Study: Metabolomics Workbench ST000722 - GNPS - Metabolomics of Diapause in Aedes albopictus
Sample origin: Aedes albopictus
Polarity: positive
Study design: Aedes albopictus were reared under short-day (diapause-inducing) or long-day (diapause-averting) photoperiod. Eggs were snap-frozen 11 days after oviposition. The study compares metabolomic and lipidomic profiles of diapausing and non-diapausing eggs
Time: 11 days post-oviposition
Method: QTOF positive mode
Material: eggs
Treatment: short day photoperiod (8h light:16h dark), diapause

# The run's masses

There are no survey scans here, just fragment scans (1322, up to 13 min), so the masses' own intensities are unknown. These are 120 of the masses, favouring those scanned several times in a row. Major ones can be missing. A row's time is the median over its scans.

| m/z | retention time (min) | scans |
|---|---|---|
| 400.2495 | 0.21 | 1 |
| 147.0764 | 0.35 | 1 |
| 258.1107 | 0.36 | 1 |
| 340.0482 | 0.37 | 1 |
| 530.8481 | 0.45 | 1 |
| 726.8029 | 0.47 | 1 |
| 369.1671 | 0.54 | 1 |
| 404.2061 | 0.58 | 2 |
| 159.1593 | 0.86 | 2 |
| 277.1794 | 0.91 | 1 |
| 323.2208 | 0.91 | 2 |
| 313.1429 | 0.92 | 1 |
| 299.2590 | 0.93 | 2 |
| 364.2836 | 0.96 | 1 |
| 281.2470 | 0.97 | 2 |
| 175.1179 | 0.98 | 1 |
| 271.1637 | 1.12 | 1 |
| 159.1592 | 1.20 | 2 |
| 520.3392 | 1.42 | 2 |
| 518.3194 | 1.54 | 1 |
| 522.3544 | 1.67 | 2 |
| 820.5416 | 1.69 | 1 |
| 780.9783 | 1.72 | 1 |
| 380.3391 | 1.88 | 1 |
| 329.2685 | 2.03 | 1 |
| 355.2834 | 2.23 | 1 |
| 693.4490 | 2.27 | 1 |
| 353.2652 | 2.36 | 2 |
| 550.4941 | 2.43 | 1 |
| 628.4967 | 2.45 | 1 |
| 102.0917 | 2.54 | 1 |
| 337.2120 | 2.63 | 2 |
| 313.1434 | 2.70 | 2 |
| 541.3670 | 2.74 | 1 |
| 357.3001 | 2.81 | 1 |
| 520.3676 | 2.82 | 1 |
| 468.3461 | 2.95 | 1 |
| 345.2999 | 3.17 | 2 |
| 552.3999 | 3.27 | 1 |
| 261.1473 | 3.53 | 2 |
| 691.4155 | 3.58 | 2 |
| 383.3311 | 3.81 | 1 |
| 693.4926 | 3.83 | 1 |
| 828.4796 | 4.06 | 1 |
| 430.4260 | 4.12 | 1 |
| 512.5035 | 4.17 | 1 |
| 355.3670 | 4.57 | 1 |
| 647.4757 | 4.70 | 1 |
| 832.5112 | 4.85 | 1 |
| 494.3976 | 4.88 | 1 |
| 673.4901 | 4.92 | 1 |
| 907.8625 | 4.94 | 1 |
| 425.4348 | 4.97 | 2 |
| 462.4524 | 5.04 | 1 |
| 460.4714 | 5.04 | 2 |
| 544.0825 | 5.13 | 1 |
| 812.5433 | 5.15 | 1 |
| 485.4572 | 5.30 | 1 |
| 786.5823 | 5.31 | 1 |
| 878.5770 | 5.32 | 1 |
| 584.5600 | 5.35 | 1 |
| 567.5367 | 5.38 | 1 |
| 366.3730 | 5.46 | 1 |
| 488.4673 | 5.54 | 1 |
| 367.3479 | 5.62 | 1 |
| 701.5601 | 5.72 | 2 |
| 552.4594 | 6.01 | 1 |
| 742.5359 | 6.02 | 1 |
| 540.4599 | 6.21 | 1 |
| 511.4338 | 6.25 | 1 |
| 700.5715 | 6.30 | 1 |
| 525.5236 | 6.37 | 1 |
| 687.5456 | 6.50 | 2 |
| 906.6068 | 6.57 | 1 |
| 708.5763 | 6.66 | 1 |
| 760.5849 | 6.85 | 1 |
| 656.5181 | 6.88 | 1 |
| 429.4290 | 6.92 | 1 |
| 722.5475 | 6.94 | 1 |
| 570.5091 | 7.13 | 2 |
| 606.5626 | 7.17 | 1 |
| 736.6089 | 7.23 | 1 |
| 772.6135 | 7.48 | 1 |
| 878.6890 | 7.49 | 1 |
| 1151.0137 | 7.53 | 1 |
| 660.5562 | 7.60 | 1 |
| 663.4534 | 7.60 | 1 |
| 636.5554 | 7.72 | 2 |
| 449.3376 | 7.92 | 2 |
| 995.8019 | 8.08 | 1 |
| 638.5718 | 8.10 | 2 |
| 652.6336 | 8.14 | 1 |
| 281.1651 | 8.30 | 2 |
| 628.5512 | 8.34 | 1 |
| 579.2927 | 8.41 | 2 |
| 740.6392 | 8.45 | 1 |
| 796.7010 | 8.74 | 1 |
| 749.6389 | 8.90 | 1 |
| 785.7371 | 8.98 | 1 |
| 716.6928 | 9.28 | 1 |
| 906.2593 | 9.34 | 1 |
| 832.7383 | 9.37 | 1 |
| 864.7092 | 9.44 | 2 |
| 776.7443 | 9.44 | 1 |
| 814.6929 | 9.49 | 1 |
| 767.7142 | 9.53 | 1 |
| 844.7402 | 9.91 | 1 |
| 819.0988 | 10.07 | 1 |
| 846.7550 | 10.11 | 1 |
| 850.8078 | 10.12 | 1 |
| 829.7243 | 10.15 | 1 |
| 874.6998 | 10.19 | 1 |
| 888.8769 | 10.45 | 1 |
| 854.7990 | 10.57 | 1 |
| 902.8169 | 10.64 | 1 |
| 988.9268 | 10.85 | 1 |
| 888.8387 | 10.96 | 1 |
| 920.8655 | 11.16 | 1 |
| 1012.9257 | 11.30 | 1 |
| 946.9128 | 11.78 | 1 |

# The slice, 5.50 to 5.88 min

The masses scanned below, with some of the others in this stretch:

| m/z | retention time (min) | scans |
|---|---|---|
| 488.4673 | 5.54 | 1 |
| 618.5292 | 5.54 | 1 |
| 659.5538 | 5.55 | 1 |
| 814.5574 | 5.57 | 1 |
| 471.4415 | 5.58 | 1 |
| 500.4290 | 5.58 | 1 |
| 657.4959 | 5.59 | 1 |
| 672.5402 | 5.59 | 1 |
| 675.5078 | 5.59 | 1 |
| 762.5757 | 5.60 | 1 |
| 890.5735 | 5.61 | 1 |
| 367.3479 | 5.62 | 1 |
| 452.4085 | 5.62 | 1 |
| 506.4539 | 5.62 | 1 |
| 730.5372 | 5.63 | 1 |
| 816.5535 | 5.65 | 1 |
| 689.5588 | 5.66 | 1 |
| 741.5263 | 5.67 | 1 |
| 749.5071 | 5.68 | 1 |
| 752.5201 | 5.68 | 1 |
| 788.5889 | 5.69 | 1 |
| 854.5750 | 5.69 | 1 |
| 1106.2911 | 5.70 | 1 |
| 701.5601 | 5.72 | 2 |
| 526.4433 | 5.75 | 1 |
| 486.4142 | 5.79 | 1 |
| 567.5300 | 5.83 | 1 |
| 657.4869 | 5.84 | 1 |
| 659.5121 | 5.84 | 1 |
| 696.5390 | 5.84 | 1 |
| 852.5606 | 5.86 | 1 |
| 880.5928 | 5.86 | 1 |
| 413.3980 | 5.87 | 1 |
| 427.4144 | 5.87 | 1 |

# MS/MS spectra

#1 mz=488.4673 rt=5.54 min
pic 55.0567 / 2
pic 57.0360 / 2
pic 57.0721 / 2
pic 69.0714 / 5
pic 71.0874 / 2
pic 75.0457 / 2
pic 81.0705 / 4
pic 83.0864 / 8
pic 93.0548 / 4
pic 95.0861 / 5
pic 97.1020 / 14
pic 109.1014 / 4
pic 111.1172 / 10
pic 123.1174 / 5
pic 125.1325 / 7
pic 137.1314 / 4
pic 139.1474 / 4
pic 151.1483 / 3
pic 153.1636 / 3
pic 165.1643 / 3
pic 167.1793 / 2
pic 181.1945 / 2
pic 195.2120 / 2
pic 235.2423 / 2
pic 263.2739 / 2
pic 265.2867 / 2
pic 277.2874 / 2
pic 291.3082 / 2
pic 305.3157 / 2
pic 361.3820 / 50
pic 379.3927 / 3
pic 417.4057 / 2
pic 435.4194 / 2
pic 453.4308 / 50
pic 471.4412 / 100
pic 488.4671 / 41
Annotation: Ion C29H62NO4+, likely [M+NH4]+ of C29H58O4; structure open. Confidence 0.99.
Fragment ions:
  81.0705: C6H9+
  83.0864: C6H11+
  93.0548: C3H9O3+
  95.0861: C7H11+
  97.1020: C7H13+
  109.1014: C8H13+
  111.1172: C8H15+
  123.1174: C9H15+
  125.1325: C9H17+
  137.1314: C10H17+
  361.3820: C26H49+
  453.4308: C29H57O3+ (H2O + NH3 lost)
  471.4412: C29H59O4+ (NH3 lost)
  488.4671: C29H62NO4+ precursor

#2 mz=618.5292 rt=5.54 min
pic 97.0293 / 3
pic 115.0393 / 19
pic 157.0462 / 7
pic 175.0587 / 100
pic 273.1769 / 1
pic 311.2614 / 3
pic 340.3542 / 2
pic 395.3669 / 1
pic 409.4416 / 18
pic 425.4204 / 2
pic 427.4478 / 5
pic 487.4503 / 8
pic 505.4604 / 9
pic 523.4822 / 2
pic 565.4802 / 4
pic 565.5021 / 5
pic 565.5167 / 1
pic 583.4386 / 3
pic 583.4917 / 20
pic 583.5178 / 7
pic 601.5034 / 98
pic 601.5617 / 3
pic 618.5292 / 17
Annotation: Mass differences fit NH3 to 601.5034, H2O + NH3 to 583.4917. By mass alone: 115.0393 C5H7O3+.

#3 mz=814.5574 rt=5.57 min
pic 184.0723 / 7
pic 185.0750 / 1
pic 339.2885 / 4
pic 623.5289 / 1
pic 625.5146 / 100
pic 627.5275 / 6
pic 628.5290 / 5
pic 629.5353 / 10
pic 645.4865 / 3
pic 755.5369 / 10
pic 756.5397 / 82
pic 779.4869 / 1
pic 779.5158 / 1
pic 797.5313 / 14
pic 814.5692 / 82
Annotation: [M+NH4]+ of PG 38:5, C44H77O10P (rule-based lipid annotation).
Fragment ions:
  339.2885: C21H39O3+
  628.5290: C40H70NO4+
  629.5353: C37H73O7+
  797.5313: C44H78O10P+ (NH3 lost)

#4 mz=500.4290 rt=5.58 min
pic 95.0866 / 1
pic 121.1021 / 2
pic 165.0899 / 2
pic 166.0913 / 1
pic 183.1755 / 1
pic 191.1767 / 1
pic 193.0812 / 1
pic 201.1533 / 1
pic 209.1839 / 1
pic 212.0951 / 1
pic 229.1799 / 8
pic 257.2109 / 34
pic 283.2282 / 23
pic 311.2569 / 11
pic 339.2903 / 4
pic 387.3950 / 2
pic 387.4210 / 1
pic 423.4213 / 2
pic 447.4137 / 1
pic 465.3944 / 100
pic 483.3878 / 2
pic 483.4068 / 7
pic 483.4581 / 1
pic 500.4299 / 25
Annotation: Fragments are those of a diacylglycerol. Mass fits DG 26:1, C29H54O5, as [M+NH4]+.
Fragment ions:
  229.1799: C13H25O3+
  257.2109: C15H29O3+
  311.2569: C19H35O3+
  465.3944: C29H53O4+ (H2O + NH3 lost)
  500.4299: C29H58NO5+ precursor

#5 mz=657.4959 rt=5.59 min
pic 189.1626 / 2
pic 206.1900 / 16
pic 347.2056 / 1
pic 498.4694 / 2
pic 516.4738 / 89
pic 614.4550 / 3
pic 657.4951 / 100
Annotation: Composition C36H70N2O6P+; not identified further.

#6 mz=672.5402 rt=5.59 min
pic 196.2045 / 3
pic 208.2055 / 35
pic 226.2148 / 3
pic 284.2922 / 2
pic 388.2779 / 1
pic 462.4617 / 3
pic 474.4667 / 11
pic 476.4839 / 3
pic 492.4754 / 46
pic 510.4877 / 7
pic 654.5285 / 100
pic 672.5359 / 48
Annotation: Likely the lipid HexCer 32:1;O2 (C38H73NO8, [M+H]+). Confidence 0.83.
Fragment ions:
  208.2055: C14H26N+
  474.4667: C32H60NO+
  492.4754: C32H62NO2+
  510.4877: C32H64NO3+
  654.5285: C38H72NO7+ (H2O lost)
  672.5359: C38H74NO8+ precursor

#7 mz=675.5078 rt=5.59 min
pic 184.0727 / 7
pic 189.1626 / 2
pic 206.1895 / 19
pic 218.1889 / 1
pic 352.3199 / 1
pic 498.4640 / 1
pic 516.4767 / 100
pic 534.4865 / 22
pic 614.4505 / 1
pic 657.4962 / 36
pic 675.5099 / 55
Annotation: Composition C36H72N2O7P+; not identified further. Confidence 1.00.
Fragment ions:
  184.0727: C5H15NO4P+
  206.1895: C14H24N+
  516.4767: C34H62NO2+
  534.4865: C34H64NO3+
  657.4962: C36H70N2O6P+ (H2O lost)
  675.5099: C36H72N2O7P+ precursor

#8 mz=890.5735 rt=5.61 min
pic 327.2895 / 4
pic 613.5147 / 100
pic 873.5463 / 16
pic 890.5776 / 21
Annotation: Ion C46H85NO13P+, likely [M+NH4]+ of C46H81O13P; structure open. Confidence 0.99. Class: Glycerophospholipids.
Fragment ions:
  613.5147: C40H69O4+
  873.5463: C46H82O13P+ (NH3 lost)
  890.5776: C46H85NO13P+ precursor

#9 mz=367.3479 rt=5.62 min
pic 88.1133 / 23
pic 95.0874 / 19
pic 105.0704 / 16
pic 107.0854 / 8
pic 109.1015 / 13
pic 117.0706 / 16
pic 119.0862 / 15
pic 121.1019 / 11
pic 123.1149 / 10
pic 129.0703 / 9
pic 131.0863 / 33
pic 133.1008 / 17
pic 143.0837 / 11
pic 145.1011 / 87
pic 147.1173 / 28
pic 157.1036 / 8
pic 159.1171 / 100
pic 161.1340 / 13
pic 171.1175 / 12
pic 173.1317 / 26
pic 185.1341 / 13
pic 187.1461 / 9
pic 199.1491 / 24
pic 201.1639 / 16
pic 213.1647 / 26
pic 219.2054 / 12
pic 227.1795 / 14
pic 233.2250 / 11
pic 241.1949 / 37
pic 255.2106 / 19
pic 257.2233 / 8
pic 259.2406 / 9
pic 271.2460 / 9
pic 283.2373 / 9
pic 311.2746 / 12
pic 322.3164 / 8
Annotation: By mass alone: 159.1171 C12H15+, 147.1173 C11H15+, 145.1011 C11H13+, 133.1008 C10H13+, 129.0703 C10H9+, 121.1019 C9H13+, 119.0862 C9H11+, 117.0706 C9H9+, 109.1015 C8H13+, 107.0854 C8H11+, 105.0704 C8H9+.

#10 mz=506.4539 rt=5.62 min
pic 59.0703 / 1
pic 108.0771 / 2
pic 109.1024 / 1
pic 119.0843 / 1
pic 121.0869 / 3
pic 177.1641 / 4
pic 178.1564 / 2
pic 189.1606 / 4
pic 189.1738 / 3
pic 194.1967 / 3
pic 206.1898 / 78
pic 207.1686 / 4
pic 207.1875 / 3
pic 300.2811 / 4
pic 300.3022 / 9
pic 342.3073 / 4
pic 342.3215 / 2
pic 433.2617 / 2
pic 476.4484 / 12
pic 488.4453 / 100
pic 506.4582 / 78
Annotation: Tentatively the lipid Cer 32:3;O2 (C32H59NO3, [M+H]+). Confidence 0.63.
Fragment ions:
  206.1898: C14H24N+
  476.4484: C31H58NO2+ (CH2O lost)
  488.4453: C32H58NO2+ (H2O lost)
  506.4582: C32H60NO3+ precursor

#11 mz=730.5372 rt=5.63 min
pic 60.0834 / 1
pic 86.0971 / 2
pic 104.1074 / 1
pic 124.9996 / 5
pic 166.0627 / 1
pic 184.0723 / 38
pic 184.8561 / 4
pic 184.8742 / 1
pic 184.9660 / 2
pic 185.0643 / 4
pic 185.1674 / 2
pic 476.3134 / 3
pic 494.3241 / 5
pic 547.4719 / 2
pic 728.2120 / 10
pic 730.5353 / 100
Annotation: PC 32:2, C40H76NO8P, [M+H]+; phosphatidylcholine by its class-specific fragments. Only the total of carbons and double bonds is known.
Fragment ions:
  86.0971: C5H12N+
  124.9996: C2H6O4P+
  184.0723: C5H15NO4P+
  476.3134: C24H47NO6P+
  494.3241: C24H49NO7P+
  547.4719: C35H63O4+
  730.5353: C40H77NO8P+ precursor

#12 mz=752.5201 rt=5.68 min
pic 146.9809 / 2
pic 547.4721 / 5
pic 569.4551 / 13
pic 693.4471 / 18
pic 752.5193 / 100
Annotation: Comes out with scan 11, and together they fit one molecule, C40H76NO8P, as [M+H]+ there and [M+Na]+ here. So this ion is probably C40H76NNaO8P+.
Fragment ions:
  146.9809: C2H5NaO4P+
  693.4471: C37H67NaO8P+ (C3H9N lost)
  752.5193: C40H76NNaO8P+ precursor

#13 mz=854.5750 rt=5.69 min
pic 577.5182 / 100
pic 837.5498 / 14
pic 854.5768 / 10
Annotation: Ion C43H85NO13P+, likely [M+NH4]+ of C43H81O13P; structure open. Confidence 1.00. Class: Glycerophospholipids.
Fragment ions:
  577.5182: C37H69O4+
  837.5498: C43H82O13P+ (NH3 lost)
  854.5768: C43H85NO13P+ precursor

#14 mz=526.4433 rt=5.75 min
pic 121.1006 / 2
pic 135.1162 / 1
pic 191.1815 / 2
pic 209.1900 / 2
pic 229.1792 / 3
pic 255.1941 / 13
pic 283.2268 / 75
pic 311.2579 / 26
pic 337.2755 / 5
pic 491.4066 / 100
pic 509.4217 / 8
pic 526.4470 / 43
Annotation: Best ion formula, uncertain: C31H60NO5+.
Fragment ions:
  255.1941: C15H27O3+
  283.2268: C17H31O3+
  311.2579: C19H35O3+
  491.4066: C31H55O4+ (H2O + NH3 lost)
  509.4217: C31H57O5+ (NH3 lost)
  526.4470: C31H60NO5+ precursor

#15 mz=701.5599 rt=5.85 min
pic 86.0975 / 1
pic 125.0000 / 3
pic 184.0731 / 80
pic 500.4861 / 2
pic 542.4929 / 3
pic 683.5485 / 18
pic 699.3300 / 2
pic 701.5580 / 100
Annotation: Lipid: SM 34:2;O2 (C39H77N2O6P, [M+H]+). Only the total of carbons and double bonds is known.
Fragment ions:
  125.0000: C2H6O4P+
  184.0731: C5H15NO4P+
  683.5485: C39H76N2O5P+ (H2O lost)
  701.5580: C39H78N2O6P+ precursor

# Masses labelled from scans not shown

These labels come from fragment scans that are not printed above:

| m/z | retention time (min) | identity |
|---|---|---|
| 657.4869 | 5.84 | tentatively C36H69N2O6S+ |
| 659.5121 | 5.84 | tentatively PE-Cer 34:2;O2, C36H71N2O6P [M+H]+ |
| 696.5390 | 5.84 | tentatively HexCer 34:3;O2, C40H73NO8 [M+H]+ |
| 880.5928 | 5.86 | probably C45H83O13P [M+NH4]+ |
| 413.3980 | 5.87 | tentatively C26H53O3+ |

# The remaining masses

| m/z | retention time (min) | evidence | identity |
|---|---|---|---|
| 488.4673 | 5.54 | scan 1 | probably C29H58O4 [M+NH4]+ |
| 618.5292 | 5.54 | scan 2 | unassigned |
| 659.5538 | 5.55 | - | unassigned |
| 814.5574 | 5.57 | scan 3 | PG 38:5 or its isomer BMP, C44H77O10P [M+NH4]+ |
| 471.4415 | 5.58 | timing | probably [M+H]+ of the molecule that gives 488.4673 (C29H58O4) |
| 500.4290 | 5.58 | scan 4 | DG 26:1, C29H54O5 [M+NH4]+ |
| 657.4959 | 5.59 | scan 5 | probably C36H70N2O6P+ |
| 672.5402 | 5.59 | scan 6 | likely HexCer 32:1;O2, C38H73NO8 [M+H]+ |
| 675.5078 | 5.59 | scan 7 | C36H72N2O7P+ |
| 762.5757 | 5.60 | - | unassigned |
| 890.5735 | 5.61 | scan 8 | probably C46H81O13P [M+NH4]+ |
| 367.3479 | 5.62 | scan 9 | unassigned |
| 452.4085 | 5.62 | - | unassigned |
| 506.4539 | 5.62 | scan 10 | tentatively Cer 32:3;O2, C32H59NO3 [M+H]+ |
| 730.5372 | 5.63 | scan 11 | PC 32:2, C40H76NO8P [M+H]+ |
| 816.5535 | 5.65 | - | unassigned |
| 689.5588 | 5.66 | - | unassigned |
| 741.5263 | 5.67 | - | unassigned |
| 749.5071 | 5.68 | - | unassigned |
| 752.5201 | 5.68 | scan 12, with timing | probably [M+Na]+ of the molecule that gives 730.5372 (PC 32:2) |
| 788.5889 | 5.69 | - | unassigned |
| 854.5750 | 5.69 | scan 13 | probably C43H81O13P [M+NH4]+ |
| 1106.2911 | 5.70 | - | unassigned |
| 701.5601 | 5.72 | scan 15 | SM 34:2;O2, C39H77N2O6P [M+H]+ |
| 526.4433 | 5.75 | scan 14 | tentatively C31H60NO5+ |
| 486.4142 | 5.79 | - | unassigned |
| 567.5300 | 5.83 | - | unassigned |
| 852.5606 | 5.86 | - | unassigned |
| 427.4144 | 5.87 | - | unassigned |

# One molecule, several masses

- At 5.54 min, 2 masses probably come from one molecule, C29H58O4: 488.4673 [M+NH4]+ and 471.4415 [M+H]+.
- At 5.63 min, 2 masses probably come from one molecule, PC 32:2 (C40H76NO8P): 730.5372 [M+H]+ and 752.5201 [M+Na]+.